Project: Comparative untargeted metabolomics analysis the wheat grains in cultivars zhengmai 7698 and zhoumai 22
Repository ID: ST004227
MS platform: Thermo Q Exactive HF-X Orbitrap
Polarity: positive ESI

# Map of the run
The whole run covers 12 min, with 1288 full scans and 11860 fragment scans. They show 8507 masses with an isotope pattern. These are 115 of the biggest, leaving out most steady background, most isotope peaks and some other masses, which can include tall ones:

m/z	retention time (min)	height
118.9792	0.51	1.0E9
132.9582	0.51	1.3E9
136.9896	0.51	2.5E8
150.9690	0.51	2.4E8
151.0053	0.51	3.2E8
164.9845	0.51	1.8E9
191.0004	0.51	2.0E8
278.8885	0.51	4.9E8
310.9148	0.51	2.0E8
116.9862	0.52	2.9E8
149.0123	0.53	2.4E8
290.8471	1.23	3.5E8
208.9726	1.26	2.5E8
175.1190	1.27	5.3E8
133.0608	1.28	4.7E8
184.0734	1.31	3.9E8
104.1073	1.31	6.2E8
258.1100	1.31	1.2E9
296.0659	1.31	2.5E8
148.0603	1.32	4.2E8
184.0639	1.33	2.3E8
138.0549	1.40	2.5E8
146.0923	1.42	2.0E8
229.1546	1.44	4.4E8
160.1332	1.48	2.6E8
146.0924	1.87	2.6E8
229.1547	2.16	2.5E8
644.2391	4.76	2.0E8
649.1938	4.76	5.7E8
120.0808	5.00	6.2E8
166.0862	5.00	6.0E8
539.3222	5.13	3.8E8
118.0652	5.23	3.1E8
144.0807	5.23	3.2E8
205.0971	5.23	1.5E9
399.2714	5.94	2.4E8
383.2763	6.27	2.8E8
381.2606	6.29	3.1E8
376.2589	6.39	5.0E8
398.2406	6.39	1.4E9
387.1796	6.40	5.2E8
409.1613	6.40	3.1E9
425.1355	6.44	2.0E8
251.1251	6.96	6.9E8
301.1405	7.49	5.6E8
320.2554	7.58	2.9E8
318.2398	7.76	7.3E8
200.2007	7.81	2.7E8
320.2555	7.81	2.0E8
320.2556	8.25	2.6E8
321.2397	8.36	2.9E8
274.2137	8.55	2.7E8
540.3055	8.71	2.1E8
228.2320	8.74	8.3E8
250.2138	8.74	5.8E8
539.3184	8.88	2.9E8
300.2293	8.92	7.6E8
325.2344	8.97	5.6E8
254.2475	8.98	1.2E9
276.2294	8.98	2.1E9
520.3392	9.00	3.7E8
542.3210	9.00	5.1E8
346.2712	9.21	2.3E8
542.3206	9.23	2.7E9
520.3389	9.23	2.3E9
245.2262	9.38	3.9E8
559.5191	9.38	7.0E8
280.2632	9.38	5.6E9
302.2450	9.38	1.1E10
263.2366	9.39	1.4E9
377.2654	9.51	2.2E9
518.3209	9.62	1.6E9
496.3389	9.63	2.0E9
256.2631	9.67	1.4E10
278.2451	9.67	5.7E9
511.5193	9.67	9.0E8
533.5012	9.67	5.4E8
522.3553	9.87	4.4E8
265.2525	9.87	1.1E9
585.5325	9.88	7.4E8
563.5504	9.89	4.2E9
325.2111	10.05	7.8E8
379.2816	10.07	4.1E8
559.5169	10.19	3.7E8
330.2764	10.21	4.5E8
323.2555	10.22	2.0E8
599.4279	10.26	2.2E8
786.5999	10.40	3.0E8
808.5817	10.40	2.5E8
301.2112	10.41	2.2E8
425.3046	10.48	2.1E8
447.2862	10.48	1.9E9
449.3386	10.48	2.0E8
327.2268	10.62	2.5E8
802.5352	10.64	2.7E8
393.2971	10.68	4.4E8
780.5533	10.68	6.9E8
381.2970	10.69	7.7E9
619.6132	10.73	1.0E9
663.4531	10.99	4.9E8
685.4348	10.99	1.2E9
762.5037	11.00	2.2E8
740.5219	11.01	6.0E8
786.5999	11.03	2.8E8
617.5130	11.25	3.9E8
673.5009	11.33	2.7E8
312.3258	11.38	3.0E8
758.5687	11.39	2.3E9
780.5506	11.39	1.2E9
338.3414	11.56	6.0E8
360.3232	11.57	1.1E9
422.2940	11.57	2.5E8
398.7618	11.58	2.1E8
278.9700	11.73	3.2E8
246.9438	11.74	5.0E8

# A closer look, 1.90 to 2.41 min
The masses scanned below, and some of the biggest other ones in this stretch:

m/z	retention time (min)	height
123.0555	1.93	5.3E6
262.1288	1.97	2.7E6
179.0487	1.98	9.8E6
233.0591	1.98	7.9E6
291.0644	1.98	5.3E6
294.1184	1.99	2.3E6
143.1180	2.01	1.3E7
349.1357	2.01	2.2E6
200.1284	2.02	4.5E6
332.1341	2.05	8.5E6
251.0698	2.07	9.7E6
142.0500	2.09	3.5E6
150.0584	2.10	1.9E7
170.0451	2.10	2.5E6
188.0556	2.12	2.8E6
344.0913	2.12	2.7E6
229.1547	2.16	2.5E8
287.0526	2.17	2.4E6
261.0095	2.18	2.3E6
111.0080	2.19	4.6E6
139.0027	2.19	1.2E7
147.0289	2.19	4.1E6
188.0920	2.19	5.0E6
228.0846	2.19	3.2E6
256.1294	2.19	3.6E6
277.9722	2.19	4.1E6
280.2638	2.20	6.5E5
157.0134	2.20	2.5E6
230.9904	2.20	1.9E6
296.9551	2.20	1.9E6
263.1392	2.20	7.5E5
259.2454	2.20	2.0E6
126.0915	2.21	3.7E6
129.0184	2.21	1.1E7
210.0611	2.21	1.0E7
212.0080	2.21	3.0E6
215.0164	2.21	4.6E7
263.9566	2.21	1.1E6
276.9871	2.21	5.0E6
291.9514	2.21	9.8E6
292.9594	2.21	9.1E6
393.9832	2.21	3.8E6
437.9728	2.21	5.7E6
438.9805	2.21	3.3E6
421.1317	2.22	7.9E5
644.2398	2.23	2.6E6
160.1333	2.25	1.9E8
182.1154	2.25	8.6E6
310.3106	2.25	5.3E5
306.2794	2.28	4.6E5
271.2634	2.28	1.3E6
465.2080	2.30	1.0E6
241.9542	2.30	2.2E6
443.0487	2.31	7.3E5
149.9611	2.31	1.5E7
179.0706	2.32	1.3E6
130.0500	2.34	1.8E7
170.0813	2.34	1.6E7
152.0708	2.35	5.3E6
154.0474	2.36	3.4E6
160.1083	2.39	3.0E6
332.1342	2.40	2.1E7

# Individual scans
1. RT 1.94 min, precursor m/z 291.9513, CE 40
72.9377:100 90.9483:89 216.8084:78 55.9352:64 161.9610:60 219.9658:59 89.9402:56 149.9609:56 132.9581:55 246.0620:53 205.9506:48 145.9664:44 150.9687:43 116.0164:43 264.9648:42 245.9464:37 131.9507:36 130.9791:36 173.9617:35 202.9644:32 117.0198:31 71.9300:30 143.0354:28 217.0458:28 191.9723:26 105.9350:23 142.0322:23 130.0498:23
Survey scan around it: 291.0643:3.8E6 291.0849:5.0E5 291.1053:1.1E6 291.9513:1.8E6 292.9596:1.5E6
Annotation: Reads as inorganic or metal-containing ion.

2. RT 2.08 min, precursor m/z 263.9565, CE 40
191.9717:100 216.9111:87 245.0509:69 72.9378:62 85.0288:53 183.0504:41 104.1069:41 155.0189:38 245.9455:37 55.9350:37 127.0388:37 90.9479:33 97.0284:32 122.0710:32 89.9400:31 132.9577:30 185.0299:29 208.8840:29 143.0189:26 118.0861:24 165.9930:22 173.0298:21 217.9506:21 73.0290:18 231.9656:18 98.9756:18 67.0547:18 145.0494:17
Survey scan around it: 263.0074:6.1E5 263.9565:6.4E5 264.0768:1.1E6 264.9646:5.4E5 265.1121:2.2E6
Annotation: Reads as inorganic or metal-containing ion. This scan alone may not settle the call. The spectrum may be mixed.

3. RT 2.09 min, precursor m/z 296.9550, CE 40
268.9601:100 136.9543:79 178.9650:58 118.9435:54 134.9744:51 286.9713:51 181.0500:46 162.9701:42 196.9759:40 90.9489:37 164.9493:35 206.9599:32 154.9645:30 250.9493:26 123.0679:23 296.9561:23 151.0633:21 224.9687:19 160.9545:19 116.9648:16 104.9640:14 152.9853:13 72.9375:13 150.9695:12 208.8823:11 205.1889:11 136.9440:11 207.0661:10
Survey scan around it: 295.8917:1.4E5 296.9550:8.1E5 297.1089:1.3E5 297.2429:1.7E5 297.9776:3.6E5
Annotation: Reads as inorganic or metal-containing ion.

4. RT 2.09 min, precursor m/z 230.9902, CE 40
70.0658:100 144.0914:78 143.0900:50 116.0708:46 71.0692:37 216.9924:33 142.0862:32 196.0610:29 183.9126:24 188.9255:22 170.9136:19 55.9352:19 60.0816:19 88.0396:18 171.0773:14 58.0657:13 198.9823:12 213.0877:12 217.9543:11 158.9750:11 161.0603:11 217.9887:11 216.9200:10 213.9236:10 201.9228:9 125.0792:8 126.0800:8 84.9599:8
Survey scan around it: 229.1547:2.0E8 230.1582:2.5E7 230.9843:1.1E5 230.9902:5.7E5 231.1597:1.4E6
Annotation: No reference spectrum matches. No confident formula. The spectrum may be mixed.

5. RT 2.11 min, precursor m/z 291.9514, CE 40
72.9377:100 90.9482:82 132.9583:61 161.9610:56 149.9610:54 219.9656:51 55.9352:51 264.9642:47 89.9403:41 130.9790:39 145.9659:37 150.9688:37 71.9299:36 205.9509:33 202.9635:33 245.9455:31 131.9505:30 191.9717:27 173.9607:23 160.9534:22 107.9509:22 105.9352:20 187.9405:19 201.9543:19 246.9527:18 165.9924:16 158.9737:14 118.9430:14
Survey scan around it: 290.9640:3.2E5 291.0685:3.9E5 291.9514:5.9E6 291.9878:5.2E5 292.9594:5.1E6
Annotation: Reads as inorganic or metal-containing ion.

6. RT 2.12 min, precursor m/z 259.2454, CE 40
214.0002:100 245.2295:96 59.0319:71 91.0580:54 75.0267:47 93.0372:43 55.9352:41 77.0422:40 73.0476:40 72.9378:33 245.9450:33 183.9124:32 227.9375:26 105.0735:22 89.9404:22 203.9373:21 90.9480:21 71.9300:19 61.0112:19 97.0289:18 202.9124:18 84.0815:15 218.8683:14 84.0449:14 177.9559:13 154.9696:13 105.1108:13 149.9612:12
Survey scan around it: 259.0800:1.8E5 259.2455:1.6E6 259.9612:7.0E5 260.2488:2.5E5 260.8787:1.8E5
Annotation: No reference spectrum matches. No confident formula.

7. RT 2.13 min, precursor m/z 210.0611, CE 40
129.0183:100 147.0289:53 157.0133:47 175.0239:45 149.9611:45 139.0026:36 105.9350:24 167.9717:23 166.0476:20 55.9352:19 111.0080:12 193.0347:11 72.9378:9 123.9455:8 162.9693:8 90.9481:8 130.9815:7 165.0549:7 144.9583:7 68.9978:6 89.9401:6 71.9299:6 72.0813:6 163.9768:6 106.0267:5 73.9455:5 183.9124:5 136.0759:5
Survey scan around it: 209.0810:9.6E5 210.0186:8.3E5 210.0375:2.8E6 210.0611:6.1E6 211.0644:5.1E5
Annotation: [M+NH4]+ of C6H8O7; best candidate, uncertain: Citric acid, O=C(O)CC(O)(CC(=O)O)C(=O)O.
Ranked candidates for C6H8O7 [M+NH4]+: Citric acid, O=C(O)CC(O)(CC(=O)O)C(=O)O: 58%; not listed: 42%
Peaks: 193.0347 C6H9O7+ (loss of NH3); 175.0239 C6H7O6+ (loss of H2O + NH3); 157.0133 C6H5O5+ (loss of 2 H2O + NH3); 147.0289 C5H7O5+ (loss of CH5NO2); 129.0183 C5H5O4+; 111.0080 C5H3O3+; 68.9978 C3HO2+

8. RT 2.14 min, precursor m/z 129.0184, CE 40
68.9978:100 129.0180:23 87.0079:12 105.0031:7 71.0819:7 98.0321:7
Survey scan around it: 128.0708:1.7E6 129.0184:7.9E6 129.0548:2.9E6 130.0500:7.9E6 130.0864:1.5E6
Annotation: The ion is C5H5O4+. Possibly formed in the source.
Peaks: 129.0180 precursor; 87.0079 C3H3O3+ (loss of C2H2O); 68.9978 C3HO2+ (loss of C2H4O2)

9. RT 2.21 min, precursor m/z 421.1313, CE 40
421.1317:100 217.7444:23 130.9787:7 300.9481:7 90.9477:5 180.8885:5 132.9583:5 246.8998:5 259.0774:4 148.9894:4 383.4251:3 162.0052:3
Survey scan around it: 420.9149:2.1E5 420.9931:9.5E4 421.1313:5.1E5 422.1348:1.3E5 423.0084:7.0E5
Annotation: Tentative composition C15H26NaO12+. Possibly formed in the source.

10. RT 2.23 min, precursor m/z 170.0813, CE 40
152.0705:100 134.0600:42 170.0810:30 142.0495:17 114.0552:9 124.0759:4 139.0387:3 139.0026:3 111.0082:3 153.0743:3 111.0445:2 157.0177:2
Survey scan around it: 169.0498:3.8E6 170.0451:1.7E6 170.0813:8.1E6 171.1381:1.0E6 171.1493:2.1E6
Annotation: The ion is C8H12NO3+. Likely class: Pyridines and derivatives.
Peaks: 170.0810 precursor; 152.0705 C8H10NO2+ (loss of H2O); 142.0495 C6H8NO3+ (loss of C2H4); 134.0600 C8H8NO+ (loss of 2 H2O); 124.0759 C7H10NO+ (loss of CH2O2); 114.0552 C5H8NO2+ (loss of C3H4O)

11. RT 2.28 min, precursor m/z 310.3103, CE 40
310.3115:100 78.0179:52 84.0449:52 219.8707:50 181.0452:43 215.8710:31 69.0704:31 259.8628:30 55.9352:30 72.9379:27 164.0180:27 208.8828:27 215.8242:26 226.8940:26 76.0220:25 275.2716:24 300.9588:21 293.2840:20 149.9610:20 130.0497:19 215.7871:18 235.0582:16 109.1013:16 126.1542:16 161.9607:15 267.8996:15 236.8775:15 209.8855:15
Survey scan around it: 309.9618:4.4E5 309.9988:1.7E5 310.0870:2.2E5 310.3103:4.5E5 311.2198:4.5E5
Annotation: Tentative composition C20H40NO+. The call may need more than this one scan. Some main peaks are unassigned, so the spectrum may be mixed. The spectrum may be mixed.

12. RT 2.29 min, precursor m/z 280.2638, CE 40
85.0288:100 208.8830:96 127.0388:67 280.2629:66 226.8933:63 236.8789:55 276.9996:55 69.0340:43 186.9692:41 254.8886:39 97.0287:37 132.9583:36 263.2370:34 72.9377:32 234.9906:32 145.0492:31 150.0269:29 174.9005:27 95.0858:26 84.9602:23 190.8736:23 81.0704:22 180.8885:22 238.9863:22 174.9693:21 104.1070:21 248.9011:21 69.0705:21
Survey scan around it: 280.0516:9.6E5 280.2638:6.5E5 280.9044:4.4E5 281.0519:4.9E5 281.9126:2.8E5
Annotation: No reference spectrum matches. No confident formula. Losses from the precursor: NH3 to 263.2370. Low-mass fragments fit 104.1070 C5H14NO+, 95.0858 C7H11+, 81.0704 C6H9+, 69.0705 C5H9+, 69.0340 C4H5O+. Commonly read as 104.1070 (choline), though other structures fit. The spectrum may be mixed.

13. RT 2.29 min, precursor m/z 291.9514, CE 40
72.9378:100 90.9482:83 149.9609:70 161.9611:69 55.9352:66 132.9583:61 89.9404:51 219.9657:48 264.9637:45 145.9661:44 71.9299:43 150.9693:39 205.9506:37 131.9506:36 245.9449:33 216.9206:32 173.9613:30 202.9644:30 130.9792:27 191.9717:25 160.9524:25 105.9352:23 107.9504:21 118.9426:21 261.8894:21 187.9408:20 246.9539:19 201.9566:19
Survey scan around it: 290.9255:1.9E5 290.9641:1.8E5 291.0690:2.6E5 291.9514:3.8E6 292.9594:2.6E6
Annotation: Reads as inorganic or metal-containing ion.

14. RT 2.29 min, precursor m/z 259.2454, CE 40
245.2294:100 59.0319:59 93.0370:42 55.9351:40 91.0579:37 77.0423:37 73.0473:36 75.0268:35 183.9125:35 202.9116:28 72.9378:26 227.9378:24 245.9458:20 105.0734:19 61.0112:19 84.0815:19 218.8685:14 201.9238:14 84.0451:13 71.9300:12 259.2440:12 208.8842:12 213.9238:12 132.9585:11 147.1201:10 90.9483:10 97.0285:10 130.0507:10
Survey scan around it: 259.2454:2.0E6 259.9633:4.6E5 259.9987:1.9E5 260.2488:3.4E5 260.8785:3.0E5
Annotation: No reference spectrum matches. No confident formula.

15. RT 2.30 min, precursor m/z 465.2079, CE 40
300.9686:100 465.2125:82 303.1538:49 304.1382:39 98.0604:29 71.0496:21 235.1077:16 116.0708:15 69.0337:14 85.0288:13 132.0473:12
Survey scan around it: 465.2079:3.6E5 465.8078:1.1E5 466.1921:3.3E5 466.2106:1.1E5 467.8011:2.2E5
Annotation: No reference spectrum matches. No confident formula. Low-mass fragments fit 116.0708 C5H10NO2+, 98.0604 C5H8NO+, 85.0288 C4H5O2+, 71.0496 C4H7O+, 69.0337 C4H5O+.

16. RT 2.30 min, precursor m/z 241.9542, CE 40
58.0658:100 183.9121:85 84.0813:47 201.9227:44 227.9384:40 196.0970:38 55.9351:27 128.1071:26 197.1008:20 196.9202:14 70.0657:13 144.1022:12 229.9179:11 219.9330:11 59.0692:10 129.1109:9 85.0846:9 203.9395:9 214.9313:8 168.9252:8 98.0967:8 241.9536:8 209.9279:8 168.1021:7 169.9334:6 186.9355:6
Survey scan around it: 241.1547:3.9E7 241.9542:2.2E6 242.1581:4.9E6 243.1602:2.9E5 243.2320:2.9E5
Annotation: Probably not a sample metabolite as such: iron adduct ion, FeC4H10O6S+. The spectrum may be mixed.

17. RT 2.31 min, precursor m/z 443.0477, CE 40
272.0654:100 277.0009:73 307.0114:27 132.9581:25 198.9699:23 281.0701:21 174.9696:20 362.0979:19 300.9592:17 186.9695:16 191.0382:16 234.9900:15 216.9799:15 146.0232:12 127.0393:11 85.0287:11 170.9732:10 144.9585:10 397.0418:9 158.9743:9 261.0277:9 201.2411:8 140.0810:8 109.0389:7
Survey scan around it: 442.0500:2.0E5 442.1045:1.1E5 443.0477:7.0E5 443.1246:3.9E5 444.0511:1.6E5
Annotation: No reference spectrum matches. No confident formula. Low-mass fragments fit 127.0393 C6H7O3+, 85.0287 C4H5O2+.

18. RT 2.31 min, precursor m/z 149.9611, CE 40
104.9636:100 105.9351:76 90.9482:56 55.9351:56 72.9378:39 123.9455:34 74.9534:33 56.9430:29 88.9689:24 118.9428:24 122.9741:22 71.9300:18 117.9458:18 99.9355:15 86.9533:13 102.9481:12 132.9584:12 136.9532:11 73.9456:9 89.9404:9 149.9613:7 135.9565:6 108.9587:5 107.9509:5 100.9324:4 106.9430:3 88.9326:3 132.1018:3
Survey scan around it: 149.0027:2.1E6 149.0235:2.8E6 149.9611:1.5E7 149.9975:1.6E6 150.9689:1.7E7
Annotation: Reads as inorganic or metal-containing ion.

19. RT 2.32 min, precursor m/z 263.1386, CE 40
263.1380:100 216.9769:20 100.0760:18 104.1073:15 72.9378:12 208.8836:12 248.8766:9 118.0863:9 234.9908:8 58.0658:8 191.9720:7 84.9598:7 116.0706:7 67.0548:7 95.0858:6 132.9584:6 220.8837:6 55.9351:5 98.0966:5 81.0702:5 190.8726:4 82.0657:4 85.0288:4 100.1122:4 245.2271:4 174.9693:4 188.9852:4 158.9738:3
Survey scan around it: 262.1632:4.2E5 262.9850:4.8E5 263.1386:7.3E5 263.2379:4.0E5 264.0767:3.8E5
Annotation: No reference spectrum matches. No confident formula. Low-mass fragments fit 118.0863 C5H12NO2+, 116.0706 C5H10NO2+, 104.1073 C5H14NO+, 100.1122 C6H14N+, 100.0760 C5H10NO+, 98.0966 C6H12N+, 95.0858 C7H11+, 85.0288 C4H5O2+, 82.0657 C5H8N+, 81.0702 C6H9+, 67.0548 C5H7+, 58.0658 C3H8N+. Commonly read as 104.1073 (choline), though other structures fit. The spectrum may be mixed.

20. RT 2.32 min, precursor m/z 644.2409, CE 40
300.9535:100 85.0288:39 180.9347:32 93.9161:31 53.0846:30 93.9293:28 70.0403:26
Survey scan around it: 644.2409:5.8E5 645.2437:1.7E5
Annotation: Tentative composition C25H42NO18+. This scan alone may not settle the call.

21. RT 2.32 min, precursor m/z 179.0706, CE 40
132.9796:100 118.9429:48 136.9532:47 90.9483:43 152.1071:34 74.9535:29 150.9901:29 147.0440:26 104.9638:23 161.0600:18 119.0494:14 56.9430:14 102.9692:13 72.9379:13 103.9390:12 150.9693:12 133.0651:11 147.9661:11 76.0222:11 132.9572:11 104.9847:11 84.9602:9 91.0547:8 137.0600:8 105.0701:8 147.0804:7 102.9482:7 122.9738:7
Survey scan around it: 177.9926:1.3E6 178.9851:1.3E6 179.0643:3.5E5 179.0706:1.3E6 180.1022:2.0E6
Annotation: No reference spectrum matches. No confident formula. Low-mass fragments fit 105.0701 C8H9+, 91.0547 C7H7+. The spectrum may be mixed.

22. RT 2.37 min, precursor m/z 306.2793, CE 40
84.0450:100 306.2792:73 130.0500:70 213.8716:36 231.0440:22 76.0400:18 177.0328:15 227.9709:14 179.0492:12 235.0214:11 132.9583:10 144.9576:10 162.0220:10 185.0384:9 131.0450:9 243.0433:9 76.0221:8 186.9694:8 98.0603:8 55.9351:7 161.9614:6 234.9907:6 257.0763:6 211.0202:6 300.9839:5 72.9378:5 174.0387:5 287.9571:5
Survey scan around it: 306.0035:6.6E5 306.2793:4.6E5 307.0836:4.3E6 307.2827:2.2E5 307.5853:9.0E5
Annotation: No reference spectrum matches. No confident formula. Low-mass fragments fit 98.0603 C5H8NO+, 84.0450 C4H6NO+, 76.0400 C2H6NO2+. Commonly read as 84.0450 (glutamate or glutamine fragment), though other structures fit. The spectrum may be mixed.

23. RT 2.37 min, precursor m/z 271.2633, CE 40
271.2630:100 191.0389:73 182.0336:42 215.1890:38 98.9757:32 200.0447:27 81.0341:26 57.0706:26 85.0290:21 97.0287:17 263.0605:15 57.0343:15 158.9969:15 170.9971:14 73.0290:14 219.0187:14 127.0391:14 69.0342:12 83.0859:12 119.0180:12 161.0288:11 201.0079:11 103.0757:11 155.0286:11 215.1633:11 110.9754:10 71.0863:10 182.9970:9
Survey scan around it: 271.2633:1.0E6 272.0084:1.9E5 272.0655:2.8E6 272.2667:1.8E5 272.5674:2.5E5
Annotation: Tentative composition C17H35O2+. This scan alone may not settle the call. Some main peaks are unassigned, so the spectrum may be mixed.

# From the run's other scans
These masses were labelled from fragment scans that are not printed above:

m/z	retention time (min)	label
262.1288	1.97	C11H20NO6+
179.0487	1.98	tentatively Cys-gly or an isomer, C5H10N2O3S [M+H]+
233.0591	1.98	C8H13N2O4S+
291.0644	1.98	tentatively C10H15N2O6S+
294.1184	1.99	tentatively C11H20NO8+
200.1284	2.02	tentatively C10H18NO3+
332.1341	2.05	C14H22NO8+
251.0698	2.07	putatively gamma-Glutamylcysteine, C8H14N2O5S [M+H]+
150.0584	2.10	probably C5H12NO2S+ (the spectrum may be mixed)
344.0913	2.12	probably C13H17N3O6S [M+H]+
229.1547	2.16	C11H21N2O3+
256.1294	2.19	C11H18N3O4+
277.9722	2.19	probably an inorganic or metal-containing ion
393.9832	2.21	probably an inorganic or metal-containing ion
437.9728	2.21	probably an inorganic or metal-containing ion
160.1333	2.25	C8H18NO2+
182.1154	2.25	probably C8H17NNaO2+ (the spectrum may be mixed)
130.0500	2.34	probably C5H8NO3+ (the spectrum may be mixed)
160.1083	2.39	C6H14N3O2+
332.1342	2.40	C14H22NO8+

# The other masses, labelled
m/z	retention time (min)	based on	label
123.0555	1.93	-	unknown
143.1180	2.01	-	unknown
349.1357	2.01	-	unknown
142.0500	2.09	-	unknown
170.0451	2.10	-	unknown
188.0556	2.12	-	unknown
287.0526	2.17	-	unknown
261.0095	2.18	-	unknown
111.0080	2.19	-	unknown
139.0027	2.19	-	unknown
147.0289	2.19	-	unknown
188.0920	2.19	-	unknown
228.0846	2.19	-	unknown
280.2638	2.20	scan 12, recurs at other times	unknown (perhaps background, or a peak's tail)
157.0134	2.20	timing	probably [M+H-2H2O]+ of the molecule that gives 210.0611 (tentatively Citric acid)
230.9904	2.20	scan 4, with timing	probably [M+K]+ of the molecule that gives 210.0611 (tentatively Citric acid)
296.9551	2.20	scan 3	probably an inorganic or metal-containing ion
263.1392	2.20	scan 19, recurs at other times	unknown (perhaps background, or a peak's tail)
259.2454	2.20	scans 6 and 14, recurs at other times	unknown (perhaps background, or a peak's tail)
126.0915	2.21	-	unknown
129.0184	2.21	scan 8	C5H5O4+
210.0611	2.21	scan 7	tentatively Citric acid, C6H8O7 [M+NH4]+
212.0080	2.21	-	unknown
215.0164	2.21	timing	probably [M+Na]+ of the molecule that gives 210.0611 (tentatively Citric acid)
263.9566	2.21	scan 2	probably an inorganic or metal-containing ion
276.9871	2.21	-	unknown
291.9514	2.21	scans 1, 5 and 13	probably an inorganic or metal-containing ion
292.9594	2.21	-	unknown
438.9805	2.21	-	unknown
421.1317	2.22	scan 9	tentatively C15H26NaO12+
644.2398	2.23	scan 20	tentatively C25H42NO18+
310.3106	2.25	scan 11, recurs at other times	tentatively C20H40NO+ (the spectrum may be mixed) (perhaps background, or a peak's tail)
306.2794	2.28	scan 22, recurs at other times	unknown (perhaps background, or a peak's tail)
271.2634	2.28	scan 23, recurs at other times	tentatively C17H35O2+ (the spectrum may be mixed) (perhaps background, or a peak's tail)
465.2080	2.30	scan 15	unknown
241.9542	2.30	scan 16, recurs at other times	probably an iron adduct ion (perhaps background, or a peak's tail)
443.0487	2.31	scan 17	unknown
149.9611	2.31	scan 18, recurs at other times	probably an inorganic or metal-containing ion (perhaps background, or a peak's tail)
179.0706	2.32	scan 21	unknown
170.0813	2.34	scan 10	C8H12NO3+
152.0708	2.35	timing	probably an in-source fragment of the molecule that gives 170.0813 (C8H12NO3+)
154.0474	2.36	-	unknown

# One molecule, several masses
- At 2.21 min, 4 masses probably come from one molecule, tentatively Citric acid (C6H8O7): 210.0611 [M+NH4]+, 215.0164 [M+Na]+, 230.9904 [M+K]+ and 157.0134 [M+H-2H2O]+.